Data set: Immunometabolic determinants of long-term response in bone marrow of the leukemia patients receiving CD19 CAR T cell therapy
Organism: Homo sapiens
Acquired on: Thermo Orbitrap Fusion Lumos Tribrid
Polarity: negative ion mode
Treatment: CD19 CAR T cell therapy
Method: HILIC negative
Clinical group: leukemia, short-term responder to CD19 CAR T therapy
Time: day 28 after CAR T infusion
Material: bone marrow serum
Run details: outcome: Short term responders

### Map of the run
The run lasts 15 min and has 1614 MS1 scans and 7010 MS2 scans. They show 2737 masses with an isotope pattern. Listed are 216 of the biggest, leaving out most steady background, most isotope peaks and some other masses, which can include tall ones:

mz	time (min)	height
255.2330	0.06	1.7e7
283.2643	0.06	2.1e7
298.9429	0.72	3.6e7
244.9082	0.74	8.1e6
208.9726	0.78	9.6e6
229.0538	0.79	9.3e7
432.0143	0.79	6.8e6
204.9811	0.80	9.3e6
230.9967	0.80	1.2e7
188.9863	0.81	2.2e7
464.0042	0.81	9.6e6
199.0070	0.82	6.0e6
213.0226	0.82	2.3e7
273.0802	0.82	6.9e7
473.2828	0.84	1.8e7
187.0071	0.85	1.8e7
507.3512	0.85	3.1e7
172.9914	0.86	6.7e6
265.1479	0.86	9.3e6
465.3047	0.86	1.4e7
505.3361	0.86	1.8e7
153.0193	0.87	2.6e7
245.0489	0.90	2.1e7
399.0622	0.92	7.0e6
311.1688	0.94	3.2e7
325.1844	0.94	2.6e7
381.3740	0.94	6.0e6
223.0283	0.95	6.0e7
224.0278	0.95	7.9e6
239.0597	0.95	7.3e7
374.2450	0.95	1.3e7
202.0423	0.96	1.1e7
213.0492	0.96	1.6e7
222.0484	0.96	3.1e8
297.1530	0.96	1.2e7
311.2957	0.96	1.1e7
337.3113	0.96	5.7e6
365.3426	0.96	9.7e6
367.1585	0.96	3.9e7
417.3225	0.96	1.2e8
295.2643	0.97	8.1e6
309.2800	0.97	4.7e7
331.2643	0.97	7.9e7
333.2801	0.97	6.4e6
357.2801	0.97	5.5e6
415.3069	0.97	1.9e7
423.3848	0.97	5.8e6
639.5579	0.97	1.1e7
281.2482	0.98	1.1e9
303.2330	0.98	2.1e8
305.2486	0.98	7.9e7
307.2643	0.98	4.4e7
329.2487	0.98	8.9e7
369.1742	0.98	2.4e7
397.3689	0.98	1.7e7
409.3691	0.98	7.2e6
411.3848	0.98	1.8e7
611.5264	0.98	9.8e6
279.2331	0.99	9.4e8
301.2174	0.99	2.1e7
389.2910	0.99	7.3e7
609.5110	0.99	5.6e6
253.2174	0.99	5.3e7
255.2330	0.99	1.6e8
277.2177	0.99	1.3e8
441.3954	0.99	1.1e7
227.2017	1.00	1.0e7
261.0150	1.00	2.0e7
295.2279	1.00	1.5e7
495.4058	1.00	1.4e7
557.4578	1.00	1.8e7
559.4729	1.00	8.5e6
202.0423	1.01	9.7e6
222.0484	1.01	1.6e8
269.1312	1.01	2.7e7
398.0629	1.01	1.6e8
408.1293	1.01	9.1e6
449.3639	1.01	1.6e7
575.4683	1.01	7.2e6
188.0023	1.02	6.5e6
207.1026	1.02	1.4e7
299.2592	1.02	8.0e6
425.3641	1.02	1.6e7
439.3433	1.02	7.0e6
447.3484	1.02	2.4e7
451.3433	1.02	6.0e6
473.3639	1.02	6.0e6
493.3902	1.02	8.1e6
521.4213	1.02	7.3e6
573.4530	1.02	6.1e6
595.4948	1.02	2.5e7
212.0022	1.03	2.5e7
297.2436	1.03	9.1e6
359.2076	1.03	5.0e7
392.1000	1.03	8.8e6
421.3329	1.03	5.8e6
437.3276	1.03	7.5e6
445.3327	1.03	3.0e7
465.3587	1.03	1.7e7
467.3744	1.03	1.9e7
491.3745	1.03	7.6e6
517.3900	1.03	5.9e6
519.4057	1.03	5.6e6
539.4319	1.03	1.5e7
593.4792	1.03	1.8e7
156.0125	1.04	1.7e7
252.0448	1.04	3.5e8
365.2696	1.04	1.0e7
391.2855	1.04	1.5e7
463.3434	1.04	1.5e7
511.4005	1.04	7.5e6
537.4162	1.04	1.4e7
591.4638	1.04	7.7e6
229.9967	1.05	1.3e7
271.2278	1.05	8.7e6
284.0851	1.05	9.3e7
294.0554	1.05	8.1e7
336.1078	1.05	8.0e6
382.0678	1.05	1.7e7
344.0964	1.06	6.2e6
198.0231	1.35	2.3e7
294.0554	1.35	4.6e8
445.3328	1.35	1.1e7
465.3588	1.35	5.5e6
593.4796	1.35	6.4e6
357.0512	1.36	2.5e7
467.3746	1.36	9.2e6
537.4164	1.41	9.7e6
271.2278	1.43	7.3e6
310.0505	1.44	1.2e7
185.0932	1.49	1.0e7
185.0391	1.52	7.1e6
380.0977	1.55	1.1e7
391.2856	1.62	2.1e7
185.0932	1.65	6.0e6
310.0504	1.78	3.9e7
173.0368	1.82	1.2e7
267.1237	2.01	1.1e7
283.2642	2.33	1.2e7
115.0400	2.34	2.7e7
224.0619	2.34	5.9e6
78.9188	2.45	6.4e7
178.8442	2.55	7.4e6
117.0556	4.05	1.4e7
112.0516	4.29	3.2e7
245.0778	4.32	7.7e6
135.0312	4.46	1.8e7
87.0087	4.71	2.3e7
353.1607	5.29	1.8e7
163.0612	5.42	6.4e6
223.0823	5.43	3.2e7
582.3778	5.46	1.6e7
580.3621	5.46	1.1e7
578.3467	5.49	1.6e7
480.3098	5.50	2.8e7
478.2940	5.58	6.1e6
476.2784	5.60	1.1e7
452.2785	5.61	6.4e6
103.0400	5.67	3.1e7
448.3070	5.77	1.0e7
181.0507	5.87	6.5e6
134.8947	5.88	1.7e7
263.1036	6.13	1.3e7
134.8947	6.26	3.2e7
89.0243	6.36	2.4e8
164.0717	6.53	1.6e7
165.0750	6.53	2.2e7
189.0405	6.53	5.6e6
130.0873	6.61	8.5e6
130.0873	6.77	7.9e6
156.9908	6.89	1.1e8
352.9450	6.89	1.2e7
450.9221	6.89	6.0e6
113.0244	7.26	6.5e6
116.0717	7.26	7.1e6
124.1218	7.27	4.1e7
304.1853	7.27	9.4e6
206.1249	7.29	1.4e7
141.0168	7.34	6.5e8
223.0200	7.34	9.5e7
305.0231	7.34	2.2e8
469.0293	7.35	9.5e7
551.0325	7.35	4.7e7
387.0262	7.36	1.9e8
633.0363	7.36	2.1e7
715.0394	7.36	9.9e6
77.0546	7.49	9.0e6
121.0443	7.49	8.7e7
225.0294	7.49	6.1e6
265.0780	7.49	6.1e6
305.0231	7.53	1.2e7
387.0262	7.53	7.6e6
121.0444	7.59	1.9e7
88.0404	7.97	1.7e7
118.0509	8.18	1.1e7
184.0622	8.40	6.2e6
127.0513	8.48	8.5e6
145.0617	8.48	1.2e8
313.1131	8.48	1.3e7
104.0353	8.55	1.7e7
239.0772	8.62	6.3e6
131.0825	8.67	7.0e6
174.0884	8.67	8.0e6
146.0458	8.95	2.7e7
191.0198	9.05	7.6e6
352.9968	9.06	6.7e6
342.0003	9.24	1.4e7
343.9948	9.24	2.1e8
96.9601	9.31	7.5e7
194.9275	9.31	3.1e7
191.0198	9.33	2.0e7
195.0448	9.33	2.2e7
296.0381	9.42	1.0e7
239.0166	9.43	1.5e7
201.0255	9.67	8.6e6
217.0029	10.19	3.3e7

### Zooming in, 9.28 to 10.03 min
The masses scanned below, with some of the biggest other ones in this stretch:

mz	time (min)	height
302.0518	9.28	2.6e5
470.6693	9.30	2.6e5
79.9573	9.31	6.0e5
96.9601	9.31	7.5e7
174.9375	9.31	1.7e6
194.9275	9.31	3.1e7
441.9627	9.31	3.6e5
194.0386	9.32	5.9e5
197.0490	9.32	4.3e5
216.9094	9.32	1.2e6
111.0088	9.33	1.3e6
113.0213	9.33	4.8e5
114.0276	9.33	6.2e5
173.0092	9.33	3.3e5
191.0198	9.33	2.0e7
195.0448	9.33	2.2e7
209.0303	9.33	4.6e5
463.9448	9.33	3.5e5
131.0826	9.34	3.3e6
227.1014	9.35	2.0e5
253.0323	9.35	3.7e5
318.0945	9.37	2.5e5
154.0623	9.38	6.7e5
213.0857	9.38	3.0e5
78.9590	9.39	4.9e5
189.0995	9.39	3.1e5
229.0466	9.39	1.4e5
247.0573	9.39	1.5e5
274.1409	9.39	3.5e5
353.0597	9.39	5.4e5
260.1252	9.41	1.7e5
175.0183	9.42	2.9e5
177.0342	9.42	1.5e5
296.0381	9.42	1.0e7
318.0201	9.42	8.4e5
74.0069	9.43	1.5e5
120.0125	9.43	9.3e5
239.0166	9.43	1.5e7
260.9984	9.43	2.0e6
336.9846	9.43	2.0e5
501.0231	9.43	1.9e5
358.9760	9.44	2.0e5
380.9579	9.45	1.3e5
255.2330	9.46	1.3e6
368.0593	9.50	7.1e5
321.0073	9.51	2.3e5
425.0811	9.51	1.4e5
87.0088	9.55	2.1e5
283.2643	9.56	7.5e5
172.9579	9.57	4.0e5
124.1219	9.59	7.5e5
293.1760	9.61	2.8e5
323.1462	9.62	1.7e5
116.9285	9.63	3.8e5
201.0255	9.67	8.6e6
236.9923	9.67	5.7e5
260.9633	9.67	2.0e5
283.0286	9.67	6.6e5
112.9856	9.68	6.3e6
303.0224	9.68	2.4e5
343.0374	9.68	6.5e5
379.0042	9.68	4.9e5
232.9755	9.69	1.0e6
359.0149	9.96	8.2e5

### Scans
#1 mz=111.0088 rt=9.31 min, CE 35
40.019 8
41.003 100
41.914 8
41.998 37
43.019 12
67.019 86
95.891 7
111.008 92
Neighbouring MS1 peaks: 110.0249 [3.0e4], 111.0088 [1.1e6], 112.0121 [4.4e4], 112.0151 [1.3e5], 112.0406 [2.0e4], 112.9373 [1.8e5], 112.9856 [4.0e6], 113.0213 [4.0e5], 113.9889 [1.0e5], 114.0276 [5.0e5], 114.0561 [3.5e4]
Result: Composition C5H3O3-; not identified further. Possibly formed in the source.
Peak formulas, by exact mass:
41.003 C2HO- (loss of C3H2O2)
67.019 C4H3O- (loss of CO2)
111.008 precursor

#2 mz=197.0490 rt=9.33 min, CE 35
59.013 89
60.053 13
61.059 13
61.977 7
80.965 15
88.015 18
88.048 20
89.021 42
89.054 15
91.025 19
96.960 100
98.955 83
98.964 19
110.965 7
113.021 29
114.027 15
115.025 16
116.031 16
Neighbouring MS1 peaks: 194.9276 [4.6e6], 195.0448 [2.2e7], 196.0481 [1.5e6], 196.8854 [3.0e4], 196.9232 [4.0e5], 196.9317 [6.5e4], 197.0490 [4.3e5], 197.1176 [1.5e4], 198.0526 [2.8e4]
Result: Ion formula probably C6H13O5S-. Much of the strong signal is not assigned to this ion. The spectrum may be mixed.

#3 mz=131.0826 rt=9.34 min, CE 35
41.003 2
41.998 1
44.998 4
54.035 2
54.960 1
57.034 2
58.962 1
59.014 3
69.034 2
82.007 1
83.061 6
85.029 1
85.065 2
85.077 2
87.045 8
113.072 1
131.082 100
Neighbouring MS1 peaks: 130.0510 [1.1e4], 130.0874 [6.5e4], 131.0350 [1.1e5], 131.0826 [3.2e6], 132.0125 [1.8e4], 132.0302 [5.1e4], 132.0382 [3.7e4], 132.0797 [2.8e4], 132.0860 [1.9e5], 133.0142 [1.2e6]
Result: Composition C5H11N2O2-; not identified further.
Peak formulas, by exact mass:
41.003 C2HO- (loss of C3H10N2O)
41.998 CNO- (loss of C4H11NO)
44.998 CHO2- (loss of C4H10N2)
54.035 C3H4N- (loss of C2H7NO2)
57.034 C3H5O- (loss of C2H6N2O)
59.014 C2H3O2- (loss of C3H8N2)
69.034 C4H5O- (loss of CH6N2O)
83.061 C4H7N2- (loss of CH4O2)
85.029 C4H5O2- (loss of CH6N2)
85.077 C4H9N2- (loss of CH2O2)
87.045 C4H7O2- (loss of CH4N2)
113.072 C5H9N2O- (loss of H2O)
131.082 precursor

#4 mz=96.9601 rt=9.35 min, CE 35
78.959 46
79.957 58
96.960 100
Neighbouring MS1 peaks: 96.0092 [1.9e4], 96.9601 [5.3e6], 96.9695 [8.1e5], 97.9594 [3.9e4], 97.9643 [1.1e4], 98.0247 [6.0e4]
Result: Composition HO4S-; not identified further. Possibly formed in the source.

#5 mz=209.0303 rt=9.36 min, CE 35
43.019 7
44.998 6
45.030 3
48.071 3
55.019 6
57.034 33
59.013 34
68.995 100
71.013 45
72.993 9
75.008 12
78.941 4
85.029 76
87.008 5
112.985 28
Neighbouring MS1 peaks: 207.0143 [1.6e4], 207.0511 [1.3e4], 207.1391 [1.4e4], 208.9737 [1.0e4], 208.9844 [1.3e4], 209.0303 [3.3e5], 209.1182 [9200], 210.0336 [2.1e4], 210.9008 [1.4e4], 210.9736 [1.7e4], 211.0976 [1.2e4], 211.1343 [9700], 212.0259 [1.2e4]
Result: [M-H]- of C6H10O8; best candidate, uncertain: Mucic acid, O=C(O)C(O)C(O)C(O)C(O)C(=O)O.
Peak formulas, by exact mass:
43.019 C2H3O-
44.998 CHO2-
55.019 C3H3O-
57.034 C3H5O-
59.013 C2H3O2-
71.013 C3H3O2-
72.993 C2HO3-
75.008 C2H3O3-
85.029 C4H5O2-
87.008 C3H3O3-
Chance of each structure for C6H10O8 [M-H]-:
Mucic acid, O=C(O)C(O)C(O)C(O)C(O)C(=O)O, p=0.56
none of these, p=0.44

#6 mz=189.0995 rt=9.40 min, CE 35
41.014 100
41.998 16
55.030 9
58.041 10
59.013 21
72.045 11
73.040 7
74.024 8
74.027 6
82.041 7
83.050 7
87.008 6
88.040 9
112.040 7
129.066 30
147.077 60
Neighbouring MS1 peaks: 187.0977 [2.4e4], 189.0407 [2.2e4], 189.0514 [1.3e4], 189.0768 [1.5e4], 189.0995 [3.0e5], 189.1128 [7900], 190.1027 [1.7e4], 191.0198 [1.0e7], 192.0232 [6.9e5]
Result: Ion formula probably C6H13N4O3-. Class: Carboxylic acids and derivatives.
Peak formulas, by exact mass:
41.998 CNO-
55.030 C2H3N2-
59.013 C2H3O2-
72.045 C3H6NO-
73.040 C2H5N2O-
74.024 C2H4NO2-
82.041 C3H4N3-
87.008 C3H3O3-
88.040 C3H6NO2-
112.040 C5H6NO2- (loss of CH7N3O)
129.066 C5H9N2O2- (loss of CH4N2O)
147.077 C5H11N2O3- (loss of CH2N2)

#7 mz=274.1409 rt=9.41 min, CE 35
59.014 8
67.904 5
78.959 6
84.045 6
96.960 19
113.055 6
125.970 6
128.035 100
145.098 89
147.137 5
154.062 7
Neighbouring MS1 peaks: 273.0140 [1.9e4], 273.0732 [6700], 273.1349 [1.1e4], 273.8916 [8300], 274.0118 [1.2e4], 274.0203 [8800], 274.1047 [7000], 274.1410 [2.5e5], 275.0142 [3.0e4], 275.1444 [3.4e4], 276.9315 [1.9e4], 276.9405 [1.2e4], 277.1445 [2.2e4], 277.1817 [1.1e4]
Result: Composition C11H20N3O5-; not identified further.
Peak formulas, by exact mass:
59.014 C2H3O2-
84.045 C4H6NO-
128.035 C5H6NO3-
145.098 C6H13N2O2-
154.062 C6H8N3O2-

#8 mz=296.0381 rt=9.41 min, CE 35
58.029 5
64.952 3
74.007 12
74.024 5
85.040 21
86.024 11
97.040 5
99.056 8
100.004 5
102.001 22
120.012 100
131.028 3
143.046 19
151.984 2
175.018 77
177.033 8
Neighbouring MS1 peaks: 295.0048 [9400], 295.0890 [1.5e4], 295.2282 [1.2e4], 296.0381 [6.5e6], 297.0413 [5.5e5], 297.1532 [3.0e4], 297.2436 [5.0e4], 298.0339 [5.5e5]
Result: Level 3: C8H15N3O5S2 | [M-H]- | Cystinylglycine or isomer | NC(CSSCC(N)C(=O)NCC(=O)O)C(=O)O.
Peak formulas, by exact mass:
74.007 C2H4NS-
85.040 C3H5N2O-
86.024 C3H4NO2-
97.040 C4H5N2O-
100.004 C3H2NO3-
102.001 C3H4NOS-
120.012 C3H6NO2S-
143.046 C5H7N2O3-
151.984 C3H6NO2S2-
175.018 C5H7N2O3S-
177.033 C5H9N2O3S-

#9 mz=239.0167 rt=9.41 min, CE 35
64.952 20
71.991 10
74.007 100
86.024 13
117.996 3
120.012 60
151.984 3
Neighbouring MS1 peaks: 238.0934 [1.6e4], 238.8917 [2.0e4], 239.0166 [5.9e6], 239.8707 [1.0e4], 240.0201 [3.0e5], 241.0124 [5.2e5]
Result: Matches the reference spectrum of Cystine. Formula C6H12N2O4S2, ion [M-H]-, structure NC(CSSCC(N)C(=O)O)C(=O)O.
Peak formulas, by exact mass:
64.952 HS2-
71.991 C2H2NS-
74.007 C2H4NS-
86.024 C3H4NO2-
117.996 C3H4NO2S-
120.012 C3H6NO2S-
151.984 C3H6NO2S2- (loss of C3H5NO2)

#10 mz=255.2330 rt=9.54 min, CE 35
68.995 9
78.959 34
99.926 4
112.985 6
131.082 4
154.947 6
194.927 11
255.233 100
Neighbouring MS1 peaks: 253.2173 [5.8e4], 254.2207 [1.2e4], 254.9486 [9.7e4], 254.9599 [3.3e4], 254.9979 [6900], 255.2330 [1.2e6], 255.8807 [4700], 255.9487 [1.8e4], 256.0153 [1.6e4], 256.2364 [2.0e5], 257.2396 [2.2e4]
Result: Likely formula C16H32O2 ([M-H]-, ion C16H31O2-).

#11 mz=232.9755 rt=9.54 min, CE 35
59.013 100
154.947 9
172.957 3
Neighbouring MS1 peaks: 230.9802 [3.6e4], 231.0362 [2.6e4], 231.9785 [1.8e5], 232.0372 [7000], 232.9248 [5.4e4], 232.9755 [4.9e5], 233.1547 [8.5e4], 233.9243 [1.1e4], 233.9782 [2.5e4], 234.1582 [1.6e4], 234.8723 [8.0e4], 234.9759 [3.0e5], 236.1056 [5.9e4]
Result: Small ions: 59.013 C2H3O2-. Ranked ion formulas (unconfirmed): C7H5O7S-, score 0.39.

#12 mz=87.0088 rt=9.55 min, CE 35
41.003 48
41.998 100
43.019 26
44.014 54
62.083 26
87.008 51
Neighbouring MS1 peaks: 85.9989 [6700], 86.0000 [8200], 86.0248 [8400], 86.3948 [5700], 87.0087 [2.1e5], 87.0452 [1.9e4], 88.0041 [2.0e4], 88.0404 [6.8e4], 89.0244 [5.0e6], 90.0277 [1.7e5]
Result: Composition C3H3O3-; not identified further. Much of the strong signal is not assigned to this ion.

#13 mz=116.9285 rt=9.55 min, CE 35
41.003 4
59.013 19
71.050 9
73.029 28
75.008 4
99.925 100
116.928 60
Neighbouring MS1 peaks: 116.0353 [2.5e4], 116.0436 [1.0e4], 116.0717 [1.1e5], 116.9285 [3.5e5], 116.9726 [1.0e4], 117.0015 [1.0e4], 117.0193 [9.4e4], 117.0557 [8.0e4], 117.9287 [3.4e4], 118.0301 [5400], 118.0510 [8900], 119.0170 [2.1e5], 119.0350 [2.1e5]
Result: Not annotated.

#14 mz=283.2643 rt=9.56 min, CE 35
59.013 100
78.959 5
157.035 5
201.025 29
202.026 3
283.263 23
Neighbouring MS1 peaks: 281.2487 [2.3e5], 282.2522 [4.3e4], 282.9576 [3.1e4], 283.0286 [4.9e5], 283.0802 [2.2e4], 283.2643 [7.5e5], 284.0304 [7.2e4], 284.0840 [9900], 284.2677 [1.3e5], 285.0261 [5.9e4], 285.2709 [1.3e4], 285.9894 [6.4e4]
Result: Likely formula C18H36O2 ([M-H]-, ion C18H35O2-).
Peak formulas, by exact mass:
59.013 C2H3O2-
283.263 precursor
Chance of each structure for C18H36O2 [M-H]-:
stearic acid, CCCCCCCCCCCCCCCCCC(=O)O, p=0.21
Palmityl acetate, CCCCCCCCCCCCCCCCOC(C)=O, p=0.07
none of these, p=0.72

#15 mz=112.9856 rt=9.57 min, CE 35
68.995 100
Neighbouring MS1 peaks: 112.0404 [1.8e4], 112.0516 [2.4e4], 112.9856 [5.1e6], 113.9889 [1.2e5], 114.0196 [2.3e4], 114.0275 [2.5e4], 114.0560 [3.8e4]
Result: [M-H]- of C2HF3O2, probably Trifluoroacetic acid, O=C(O)C(F)(F)F.
Peak formulas, by exact mass:
68.995 CF3- (loss of CO2)
Chance of each structure for C2HF3O2 [M-H]-:
Trifluoroacetic acid, O=C(O)C(F)(F)F, p=0.76
none of these, p=0.24

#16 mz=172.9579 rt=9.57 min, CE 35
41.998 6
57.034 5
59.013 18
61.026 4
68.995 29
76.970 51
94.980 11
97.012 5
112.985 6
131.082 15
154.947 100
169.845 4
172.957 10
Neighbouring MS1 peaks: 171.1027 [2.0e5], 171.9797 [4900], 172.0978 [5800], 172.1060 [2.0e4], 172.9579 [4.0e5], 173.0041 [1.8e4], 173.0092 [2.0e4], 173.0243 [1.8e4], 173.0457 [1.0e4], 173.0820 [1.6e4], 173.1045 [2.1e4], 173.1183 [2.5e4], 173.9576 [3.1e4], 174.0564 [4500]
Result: Reads as inorganic or metal-containing ion.

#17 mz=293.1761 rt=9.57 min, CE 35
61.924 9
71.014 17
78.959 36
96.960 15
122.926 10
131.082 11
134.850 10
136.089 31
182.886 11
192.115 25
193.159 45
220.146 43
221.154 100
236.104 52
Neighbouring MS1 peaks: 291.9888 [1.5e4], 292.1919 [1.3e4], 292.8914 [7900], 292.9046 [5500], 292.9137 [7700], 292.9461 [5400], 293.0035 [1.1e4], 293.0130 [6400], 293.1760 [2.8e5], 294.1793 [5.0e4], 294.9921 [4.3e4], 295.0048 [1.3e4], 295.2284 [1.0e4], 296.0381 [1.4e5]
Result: [M-H]- of C17H26O4; probably CC(C)(C)C1=CC(O)(CCC(=O)O)C=C(C(C)(C)C)C1=O or a near isomer. Class: Prenol lipids.
Peak formulas, by exact mass:
71.014 C3H3O2-
136.089 C9H12O-•
192.115 C12H16O2-•
193.159 C13H21O-
220.146 C14H20O2-•
221.154 C14H21O2- (loss of C3H4O2)
236.104 C13H16O4-•
Chance of each structure for C17H26O4 [M-H]-:
CC(C)(C)C1=CC(O)(CCC(=O)O)C=C(C(C)(C)C)C1=O, p=0.43
none of these, p=0.57

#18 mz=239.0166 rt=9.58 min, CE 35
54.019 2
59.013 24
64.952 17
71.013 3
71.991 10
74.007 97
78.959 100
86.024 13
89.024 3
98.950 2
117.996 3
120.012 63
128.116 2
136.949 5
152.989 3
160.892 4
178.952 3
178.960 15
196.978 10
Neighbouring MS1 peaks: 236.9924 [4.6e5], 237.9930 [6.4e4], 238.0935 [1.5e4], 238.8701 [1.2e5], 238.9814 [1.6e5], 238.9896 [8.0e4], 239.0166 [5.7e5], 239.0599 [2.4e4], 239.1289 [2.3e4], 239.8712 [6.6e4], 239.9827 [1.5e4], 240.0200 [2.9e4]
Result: [M-H]- of C6H12N2O4S2; best candidate, uncertain: Cystine, NC(CSSCC(N)C(=O)O)C(=O)O.
Peak formulas, by exact mass:
59.013 C2H3O2-
64.952 HS2-
71.991 C2H2NS-
74.007 C2H4NS-
86.024 C3H4NO2-
120.012 C3H6NO2S-
Chance of each structure for C6H12N2O4S2 [M-H]-:
Cystine, NC(CSSCC(N)C(=O)O)C(=O)O, p=0.65
NC(CSSCC(N)C(=O)O)OC=O, p=0.04
none of these, p=0.31

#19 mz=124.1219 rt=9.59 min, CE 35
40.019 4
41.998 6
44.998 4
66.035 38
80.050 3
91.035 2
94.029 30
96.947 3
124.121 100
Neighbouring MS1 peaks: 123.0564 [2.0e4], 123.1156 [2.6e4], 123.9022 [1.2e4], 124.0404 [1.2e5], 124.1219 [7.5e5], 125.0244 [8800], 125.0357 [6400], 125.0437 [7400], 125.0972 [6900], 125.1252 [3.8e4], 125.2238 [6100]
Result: No annotation.

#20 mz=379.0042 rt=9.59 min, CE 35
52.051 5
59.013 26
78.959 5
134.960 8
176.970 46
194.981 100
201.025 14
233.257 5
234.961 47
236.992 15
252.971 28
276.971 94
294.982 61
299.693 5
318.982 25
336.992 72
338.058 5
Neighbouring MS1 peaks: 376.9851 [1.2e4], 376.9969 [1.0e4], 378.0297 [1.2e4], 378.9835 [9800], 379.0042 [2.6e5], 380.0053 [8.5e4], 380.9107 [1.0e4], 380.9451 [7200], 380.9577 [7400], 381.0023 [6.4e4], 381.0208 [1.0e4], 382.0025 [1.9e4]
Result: Reads as inorganic or metal-containing ion.

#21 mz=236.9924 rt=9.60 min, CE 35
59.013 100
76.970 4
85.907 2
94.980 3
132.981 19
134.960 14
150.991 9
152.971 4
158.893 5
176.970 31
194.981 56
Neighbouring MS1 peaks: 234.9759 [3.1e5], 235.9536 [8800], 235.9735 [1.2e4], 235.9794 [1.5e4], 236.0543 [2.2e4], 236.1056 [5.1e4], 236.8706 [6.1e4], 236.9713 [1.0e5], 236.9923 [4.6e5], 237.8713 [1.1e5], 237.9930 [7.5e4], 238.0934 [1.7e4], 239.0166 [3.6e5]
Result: Reads as inorganic or metal-containing ion.

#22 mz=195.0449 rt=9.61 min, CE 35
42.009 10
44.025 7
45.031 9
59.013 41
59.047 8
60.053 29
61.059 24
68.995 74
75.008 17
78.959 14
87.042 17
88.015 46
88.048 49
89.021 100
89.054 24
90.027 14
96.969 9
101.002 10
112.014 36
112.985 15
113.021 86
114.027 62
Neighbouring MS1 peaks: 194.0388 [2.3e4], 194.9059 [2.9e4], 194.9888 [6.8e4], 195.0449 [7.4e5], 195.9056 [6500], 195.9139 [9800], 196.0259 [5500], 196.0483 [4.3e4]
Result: Small ions: 75.008 C2H3O3-, 59.013 C2H3O2-.

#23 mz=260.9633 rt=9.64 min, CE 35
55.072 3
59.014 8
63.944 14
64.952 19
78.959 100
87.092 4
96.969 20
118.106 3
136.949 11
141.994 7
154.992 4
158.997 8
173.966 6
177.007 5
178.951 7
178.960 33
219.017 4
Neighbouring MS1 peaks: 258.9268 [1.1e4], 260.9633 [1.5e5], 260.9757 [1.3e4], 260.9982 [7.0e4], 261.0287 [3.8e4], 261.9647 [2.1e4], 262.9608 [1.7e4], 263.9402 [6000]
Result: Reads as inorganic or metal-containing ion.

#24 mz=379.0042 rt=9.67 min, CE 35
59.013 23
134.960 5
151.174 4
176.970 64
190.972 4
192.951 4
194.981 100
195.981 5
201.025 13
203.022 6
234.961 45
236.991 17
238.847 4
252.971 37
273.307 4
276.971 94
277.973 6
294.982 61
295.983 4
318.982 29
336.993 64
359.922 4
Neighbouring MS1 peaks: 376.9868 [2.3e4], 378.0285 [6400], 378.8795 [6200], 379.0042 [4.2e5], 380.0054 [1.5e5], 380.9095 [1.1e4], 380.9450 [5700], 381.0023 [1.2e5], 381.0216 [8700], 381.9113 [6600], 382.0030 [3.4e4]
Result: Reads as inorganic or metal-containing ion.

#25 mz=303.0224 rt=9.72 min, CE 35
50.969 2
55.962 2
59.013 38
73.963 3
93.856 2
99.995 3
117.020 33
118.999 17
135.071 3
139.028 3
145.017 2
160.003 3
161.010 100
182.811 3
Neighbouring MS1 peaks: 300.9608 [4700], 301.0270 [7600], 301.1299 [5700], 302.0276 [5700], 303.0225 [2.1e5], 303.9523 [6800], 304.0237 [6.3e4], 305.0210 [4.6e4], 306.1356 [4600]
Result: Small ions: 59.013 C2H3O2-.

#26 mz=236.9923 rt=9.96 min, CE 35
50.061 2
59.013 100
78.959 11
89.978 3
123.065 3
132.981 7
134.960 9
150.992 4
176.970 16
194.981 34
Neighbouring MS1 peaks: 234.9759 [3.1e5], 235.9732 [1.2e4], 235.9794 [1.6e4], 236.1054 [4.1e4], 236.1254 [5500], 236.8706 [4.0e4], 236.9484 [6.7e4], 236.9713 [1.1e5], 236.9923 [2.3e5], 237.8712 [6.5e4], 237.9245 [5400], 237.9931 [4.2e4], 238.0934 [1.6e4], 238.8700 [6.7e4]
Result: Reads as inorganic or metal-containing ion.

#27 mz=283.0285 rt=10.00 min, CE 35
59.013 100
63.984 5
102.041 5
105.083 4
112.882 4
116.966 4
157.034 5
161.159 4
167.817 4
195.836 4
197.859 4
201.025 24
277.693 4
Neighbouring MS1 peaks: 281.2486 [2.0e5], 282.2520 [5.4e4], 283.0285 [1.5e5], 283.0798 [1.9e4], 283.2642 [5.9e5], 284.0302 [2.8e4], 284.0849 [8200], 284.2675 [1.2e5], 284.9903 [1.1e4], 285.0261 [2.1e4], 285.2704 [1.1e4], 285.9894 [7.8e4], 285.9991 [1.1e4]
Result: Small ions: 59.013 C2H3O2-. Ranked ion formulas (unconfirmed): C12H11O6S-, score 0.35. The spectrum may be mixed.

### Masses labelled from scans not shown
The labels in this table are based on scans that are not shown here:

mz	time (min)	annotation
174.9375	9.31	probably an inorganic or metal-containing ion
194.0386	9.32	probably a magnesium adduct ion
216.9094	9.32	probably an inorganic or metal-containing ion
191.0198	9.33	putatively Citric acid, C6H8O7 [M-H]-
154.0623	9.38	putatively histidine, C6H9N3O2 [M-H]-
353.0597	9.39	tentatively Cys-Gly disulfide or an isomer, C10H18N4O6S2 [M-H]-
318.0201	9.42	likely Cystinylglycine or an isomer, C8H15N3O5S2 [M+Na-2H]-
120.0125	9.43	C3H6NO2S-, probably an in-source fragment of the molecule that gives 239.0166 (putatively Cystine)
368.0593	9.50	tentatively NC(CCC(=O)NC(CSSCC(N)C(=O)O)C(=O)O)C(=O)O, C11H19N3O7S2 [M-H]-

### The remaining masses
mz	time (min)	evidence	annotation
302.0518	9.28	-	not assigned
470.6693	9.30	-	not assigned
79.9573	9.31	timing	probably an in-source fragment of the molecule that gives 96.9601 (HO4S-)
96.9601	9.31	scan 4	probably HO4S-
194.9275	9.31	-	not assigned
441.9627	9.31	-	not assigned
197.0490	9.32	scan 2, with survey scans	probably an isotope peak of 195.0448, and not the ion that its scan alone suggests
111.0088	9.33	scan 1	C5H3O3-
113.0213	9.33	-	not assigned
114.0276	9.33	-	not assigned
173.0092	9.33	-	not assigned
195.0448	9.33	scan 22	not assigned
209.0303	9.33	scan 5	tentatively Mucic acid, C6H10O8 [M-H]-
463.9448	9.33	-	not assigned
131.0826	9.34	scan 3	C5H11N2O2-
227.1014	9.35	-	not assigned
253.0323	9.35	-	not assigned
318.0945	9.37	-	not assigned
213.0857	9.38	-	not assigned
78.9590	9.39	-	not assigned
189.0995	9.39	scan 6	tentatively C6H13N4O3-
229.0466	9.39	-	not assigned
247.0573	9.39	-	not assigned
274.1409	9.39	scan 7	C11H20N3O5-
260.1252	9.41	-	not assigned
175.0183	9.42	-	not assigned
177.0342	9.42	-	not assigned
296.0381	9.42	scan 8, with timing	probably [M-H]- of the molecule that gives 318.0201 (likely Cystinylglycine or an isomer)
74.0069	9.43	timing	probably an in-source fragment of the molecule that gives 239.0166 (putatively Cystine)
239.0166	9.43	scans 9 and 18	putatively Cystine, C6H12N2O4S2 [M-H]-
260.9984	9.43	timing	probably [M+Na-2H]- of the molecule that gives 239.0166 (putatively Cystine)
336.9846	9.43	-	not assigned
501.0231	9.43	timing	probably [2M+Na-2H]- of the molecule that gives 239.0166 (putatively Cystine)
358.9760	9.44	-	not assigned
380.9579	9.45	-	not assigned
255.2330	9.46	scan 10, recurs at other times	probably C16H32O2 [M-H]- (perhaps background, or a peak's tail)
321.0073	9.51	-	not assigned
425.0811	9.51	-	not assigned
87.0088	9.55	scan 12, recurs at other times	probably C3H3O3- (the spectrum may be mixed) (perhaps background, or a peak's tail)
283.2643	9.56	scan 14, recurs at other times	probably C18H36O2 [M-H]- (perhaps background, or a peak's tail)
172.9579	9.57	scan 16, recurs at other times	probably an inorganic or metal-containing ion (perhaps background, or a peak's tail)
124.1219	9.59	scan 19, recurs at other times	not assigned (perhaps background, or a peak's tail)
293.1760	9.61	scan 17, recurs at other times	likely CC(C)(C)C1=CC(O)(CCC(=O)O)C=C(C(C)(C)C)C1=O or an isomer, C17H26O4 [M-H]-, usually a lab contaminant (perhaps background, or a peak's tail)
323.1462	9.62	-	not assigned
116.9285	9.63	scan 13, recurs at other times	not assigned (perhaps background, or a peak's tail)
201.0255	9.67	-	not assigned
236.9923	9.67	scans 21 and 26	probably an inorganic or metal-containing ion
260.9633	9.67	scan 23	probably an inorganic or metal-containing ion
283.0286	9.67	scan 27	not assigned
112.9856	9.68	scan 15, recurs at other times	likely Trifluoroacetic acid, C2HF3O2 [M-H]-, usually a lab contaminant (perhaps background, or a peak's tail)
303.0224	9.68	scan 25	not assigned
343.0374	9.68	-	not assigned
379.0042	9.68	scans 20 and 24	probably an inorganic or metal-containing ion
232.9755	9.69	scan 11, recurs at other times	not assigned (perhaps background, or a peak's tail)
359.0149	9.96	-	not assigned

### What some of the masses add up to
- At 9.42 min, 2 masses probably come from one molecule, likely Cystinylglycine or an isomer (C8H15N3O5S2): 318.0201 [M+Na-2H]- and 296.0381 [M-H]-.
- At 9.43 min, 5 masses probably come from one molecule, putatively Cystine (C6H12N2O4S2): 239.0166 [M-H]-, 260.9984 [M+Na-2H]-, 501.0231 [2M+Na-2H]-, 74.0069 fragment and 120.0125 fragment.